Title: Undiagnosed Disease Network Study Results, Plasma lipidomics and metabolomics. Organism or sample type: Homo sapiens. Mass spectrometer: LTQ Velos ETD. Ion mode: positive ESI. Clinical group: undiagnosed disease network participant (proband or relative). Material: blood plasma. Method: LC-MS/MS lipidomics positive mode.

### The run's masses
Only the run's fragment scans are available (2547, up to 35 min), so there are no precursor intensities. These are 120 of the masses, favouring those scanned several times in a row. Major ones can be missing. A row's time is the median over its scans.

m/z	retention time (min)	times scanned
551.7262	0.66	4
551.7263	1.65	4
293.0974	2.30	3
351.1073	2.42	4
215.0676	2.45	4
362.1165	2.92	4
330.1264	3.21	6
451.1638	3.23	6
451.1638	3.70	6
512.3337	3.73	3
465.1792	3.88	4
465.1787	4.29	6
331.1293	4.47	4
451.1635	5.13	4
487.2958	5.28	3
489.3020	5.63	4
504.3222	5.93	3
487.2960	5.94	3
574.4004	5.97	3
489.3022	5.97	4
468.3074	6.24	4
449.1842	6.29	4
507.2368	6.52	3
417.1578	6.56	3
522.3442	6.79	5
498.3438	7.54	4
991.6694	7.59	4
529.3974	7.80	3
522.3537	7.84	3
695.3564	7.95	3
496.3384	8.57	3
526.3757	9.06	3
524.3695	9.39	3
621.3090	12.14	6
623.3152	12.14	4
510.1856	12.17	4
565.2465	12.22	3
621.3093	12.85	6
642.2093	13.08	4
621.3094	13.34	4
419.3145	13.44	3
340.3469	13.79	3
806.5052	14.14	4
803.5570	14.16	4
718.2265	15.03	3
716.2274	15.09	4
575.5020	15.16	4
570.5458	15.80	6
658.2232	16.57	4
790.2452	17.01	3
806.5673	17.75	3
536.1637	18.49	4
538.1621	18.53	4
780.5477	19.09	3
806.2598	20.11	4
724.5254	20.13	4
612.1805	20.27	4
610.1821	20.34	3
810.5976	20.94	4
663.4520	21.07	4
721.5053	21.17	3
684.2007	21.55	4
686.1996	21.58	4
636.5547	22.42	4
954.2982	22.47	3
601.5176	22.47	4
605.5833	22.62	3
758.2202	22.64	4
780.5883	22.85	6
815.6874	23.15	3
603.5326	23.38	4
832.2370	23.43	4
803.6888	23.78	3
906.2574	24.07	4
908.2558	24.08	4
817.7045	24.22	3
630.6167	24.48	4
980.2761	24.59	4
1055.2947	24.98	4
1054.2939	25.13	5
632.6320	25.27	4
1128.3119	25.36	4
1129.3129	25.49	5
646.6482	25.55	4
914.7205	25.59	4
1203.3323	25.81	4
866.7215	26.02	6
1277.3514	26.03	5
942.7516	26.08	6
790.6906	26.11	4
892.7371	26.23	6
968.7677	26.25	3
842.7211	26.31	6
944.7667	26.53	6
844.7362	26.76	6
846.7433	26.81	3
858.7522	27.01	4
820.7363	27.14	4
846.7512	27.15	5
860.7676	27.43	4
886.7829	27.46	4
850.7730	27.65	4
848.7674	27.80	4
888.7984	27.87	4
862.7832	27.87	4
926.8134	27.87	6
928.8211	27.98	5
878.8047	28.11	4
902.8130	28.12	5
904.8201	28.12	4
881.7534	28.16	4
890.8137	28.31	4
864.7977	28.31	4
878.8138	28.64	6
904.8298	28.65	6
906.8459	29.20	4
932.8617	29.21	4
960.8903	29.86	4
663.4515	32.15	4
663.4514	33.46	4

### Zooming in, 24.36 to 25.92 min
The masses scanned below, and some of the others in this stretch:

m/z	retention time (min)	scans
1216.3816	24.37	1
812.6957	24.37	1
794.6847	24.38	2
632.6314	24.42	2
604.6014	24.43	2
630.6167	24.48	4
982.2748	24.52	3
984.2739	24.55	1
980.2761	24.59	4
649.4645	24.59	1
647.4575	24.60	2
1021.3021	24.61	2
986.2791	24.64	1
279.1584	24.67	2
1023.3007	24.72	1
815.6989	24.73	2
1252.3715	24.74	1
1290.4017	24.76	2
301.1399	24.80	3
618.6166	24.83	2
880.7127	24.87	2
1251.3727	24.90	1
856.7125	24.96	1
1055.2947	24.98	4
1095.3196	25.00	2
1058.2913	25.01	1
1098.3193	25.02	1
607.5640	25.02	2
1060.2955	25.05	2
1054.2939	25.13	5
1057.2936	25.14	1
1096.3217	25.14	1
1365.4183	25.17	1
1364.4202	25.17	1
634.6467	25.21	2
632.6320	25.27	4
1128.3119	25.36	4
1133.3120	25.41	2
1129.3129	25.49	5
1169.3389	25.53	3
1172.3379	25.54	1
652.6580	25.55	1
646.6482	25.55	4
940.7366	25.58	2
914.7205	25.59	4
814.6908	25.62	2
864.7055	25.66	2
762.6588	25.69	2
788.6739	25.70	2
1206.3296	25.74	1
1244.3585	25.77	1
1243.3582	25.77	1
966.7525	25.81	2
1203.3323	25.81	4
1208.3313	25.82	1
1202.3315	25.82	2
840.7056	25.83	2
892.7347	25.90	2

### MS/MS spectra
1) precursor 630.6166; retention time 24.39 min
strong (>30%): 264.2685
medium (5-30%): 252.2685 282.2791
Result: Tentatively the lipid Cer 42:2;O2 (C42H81NO3, [M+H-H2O]+). (p = 0.67)

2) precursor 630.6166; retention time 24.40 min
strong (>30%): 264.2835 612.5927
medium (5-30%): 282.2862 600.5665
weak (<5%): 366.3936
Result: Best ion formula, uncertain: C42H80NO2+. This scan alone may not settle the call. Much of the strong signal is not assigned to this ion.

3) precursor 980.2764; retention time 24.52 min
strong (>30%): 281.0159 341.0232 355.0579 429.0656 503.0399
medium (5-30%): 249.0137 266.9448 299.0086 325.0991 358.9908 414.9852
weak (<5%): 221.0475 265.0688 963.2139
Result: Likely formula C45H51NO22 ([M+Na]+, ion C45H51NNaO22+). This scan alone may not settle the call. (p = 0.86)

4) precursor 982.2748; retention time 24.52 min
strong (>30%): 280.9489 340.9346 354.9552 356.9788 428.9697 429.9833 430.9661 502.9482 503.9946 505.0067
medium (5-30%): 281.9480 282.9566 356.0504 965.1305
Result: Reads as siloxane background ion. This scan alone may not settle the call. (p = 0.93)

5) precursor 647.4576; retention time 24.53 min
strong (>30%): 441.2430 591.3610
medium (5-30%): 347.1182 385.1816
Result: Ion formula C42H64O3P+; adduct and structure open. This scan alone may not settle the call.

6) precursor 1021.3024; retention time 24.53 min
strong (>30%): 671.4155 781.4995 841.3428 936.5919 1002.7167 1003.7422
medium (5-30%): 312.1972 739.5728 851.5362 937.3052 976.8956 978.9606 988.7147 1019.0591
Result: Best ion formula, uncertain: C47H54N2NaO22+. This ion alone may not settle the call. Much of the strong signal is not assigned to this ion.

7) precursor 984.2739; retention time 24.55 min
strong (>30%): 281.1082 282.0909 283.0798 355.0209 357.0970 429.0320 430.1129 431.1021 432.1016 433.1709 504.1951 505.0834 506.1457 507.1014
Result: Reads as siloxane background ion. This scan alone may not settle the call. (p = 0.93)

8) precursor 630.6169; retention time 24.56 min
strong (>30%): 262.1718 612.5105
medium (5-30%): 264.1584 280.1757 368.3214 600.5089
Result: Ion formula C42H80NO2+; adduct and structure open. This scan alone may not settle the call. Much of the strong signal is not assigned to this ion.

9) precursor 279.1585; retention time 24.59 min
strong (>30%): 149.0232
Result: Likely formula C16H22O4 ([M+H]+, ion C16H23O4+). (p = 0.77). Class: Benzene and substituted derivatives.
Structure candidates for C16H22O4 [M+H]+, most likely first:
  0.27 Dibutyl phthalate, CCCCOC(=O)c1ccccc1C(=O)OCCCC
  0.08 Diisobutyl phthalate, CC(C)COC(=O)c1ccccc1C(=O)OCC(C)C
  0.06 Octyl hydrogen phthalate, CCCCCCCCOC(=O)c1ccccc1C(=O)O
  0.59 something else

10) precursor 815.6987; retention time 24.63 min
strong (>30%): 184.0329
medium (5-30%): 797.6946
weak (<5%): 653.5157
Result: Ion formula C47H96N2O6P+; adduct and structure open. This scan alone may not settle the call. Much of the strong signal is not assigned to this ion.

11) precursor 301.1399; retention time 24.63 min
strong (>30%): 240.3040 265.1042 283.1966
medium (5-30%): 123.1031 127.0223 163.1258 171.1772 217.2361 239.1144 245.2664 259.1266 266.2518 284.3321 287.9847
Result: Best ion formula, uncertain: C16H22NaO4+. This scan alone may not settle the call.

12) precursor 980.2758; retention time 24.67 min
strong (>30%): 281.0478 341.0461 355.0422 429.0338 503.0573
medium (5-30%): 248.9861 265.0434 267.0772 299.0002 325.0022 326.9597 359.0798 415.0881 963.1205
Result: Likely formula C45H51NO22 ([M+Na]+, ion C45H51NNaO22+). This scan alone may not settle the call. (p = 0.91)

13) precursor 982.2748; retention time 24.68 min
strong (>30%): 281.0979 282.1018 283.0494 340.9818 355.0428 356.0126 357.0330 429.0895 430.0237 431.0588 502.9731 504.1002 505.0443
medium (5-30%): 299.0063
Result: Best ion formula, uncertain: C43H52NO25+. This scan alone may not settle the call. (p = 0.73)

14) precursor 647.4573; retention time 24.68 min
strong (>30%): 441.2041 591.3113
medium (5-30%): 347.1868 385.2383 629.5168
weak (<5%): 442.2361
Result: Ion formula C42H64O3P+; adduct and structure open. This scan alone may not settle the call.

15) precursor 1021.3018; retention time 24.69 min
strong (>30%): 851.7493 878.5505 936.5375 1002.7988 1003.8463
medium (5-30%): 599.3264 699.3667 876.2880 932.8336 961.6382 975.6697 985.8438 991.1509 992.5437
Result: Best ion formula, uncertain: C47H54N2NaO22+. This ion alone may not settle the call.

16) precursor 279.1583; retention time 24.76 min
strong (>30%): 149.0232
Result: Likely formula C16H22O4 ([M+H]+, ion C16H23O4+). (p = 0.77). Class: Benzene and substituted derivatives.
Structure candidates for C16H22O4 [M+H]+, most likely first:
  0.27 Dibutyl phthalate, CCCCOC(=O)c1ccccc1C(=O)OCCCC
  0.06 Diisobutyl phthalate, CC(C)COC(=O)c1ccccc1C(=O)OCC(C)C
  0.05 Octyl hydrogen phthalate, CCCCCCCCOC(=O)c1ccccc1C(=O)O
  0.62 something else

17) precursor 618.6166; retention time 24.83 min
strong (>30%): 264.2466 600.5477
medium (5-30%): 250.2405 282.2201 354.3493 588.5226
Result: Ion formula C41H80NO2+; adduct and structure open. This scan alone may not settle the call. Much of the strong signal is not assigned to this ion.

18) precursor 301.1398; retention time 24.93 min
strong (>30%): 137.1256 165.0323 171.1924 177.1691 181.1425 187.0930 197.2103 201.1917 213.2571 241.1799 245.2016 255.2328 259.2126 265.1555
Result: Best ion formula, uncertain: C16H22NaO4+. This scan alone may not settle the call.

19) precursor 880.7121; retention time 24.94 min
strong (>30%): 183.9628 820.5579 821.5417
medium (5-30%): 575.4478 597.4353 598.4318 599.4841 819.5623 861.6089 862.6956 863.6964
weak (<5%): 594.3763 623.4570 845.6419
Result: Best ion formula, uncertain: C52H99NO7P+. This scan alone may not settle the call.

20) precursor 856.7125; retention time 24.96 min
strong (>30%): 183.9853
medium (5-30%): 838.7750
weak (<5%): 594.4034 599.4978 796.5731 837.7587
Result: Best ion formula, uncertain: C50H99NO7P+. This scan alone may not settle the call. Much of the strong signal is not assigned to this ion.

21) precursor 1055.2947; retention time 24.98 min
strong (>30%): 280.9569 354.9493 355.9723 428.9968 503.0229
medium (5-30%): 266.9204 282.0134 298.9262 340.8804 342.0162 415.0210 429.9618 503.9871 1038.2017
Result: Reads as siloxane background ion. This scan alone may not settle the call. (p = 0.93)

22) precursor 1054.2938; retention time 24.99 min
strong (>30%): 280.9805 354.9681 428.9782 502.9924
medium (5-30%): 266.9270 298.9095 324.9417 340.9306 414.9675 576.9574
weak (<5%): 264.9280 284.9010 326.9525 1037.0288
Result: Reads as siloxane background ion. This scan alone may not settle the call. (p = 0.93)

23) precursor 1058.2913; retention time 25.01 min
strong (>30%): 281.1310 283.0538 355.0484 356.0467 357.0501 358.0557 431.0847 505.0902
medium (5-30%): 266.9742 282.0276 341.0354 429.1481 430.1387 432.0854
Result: Reads as siloxane background ion. This scan alone may not settle the call. (p = 0.93)

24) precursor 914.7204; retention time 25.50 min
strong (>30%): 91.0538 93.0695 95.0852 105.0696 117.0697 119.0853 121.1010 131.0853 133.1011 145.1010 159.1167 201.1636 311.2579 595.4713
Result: Assigned product ions: 595.4713 C39H63O4+, 311.2579 C19H35O3+, 131.0853 C10H11+. Lipid: TG 56:11 (C59H92O6, [M+NH4]+).

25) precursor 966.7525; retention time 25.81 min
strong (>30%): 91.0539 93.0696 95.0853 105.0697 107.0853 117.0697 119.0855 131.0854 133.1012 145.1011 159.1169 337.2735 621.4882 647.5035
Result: [M+NH4]+ of TG 60:13, C63H96O6 (rule-based lipid annotation).

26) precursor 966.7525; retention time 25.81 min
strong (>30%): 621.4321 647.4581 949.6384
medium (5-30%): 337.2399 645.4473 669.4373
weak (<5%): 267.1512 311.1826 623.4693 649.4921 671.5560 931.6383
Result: Best ion formula, uncertain: C63H100NO6+.

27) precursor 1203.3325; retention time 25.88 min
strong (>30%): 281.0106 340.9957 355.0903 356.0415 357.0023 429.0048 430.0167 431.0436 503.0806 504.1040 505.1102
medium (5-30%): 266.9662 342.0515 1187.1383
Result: Reads as siloxane background ion. This scan alone may not settle the call. (p = 0.93)

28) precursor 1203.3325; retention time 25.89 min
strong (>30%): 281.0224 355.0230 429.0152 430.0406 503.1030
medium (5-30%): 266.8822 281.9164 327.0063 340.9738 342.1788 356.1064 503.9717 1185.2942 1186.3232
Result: Reads as siloxane background ion. This scan alone may not settle the call. (p = 0.93)

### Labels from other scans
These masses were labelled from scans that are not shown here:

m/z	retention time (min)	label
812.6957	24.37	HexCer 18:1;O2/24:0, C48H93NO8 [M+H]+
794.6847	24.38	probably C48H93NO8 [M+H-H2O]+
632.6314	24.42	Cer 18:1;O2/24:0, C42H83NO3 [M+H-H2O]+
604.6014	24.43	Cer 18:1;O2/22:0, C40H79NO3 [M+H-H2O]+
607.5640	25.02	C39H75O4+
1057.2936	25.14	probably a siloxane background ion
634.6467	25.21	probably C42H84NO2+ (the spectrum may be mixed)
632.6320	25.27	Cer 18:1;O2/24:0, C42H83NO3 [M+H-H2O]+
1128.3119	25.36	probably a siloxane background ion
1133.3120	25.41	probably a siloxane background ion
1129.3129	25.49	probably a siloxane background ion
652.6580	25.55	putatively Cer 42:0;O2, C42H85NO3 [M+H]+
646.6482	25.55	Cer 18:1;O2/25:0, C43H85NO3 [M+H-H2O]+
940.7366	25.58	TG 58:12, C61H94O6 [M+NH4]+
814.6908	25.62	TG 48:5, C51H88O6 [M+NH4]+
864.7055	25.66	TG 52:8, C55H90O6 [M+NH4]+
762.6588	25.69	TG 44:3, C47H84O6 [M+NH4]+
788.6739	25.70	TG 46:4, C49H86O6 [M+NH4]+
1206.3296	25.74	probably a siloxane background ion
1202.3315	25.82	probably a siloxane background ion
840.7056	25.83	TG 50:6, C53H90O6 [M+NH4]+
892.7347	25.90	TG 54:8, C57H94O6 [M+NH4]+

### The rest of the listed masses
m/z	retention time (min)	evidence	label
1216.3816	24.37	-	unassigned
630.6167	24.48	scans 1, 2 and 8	tentatively Cer 42:2;O2, C42H81NO3 [M+H-H2O]+
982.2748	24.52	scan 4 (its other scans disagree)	probably a siloxane background ion
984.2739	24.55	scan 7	probably a siloxane background ion
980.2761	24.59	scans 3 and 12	probably C45H51NO22 [M+Na]+
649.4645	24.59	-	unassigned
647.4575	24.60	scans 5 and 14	probably C42H64O3P+
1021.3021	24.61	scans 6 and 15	tentatively C47H54N2NaO22+ (the spectrum may be mixed)
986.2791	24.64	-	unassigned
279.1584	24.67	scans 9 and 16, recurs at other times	probably C16H22O4 [M+H]+ (perhaps background, or a peak's tail)
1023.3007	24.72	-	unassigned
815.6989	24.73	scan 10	probably C47H96N2O6P+ (the spectrum may be mixed)
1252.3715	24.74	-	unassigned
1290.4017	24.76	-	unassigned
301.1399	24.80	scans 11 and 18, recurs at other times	tentatively C16H22NaO4+ (perhaps background, or a peak's tail)
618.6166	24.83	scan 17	probably C41H80NO2+ (the spectrum may be mixed)
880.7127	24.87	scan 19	tentatively C52H99NO7P+
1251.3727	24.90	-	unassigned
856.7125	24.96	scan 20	tentatively C50H99NO7P+ (the spectrum may be mixed)
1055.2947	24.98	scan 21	probably a siloxane background ion
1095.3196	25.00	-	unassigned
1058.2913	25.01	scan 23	probably a siloxane background ion
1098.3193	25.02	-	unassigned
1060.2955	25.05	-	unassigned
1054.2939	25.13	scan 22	probably a siloxane background ion
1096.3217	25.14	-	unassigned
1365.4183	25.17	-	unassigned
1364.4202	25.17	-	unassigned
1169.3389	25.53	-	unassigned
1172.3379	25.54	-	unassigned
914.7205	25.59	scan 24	TG 56:11, C59H92O6 [M+NH4]+
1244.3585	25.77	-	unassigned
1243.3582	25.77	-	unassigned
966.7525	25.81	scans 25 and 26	TG 60:13, C63H96O6 [M+NH4]+
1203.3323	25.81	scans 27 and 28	probably a siloxane background ion
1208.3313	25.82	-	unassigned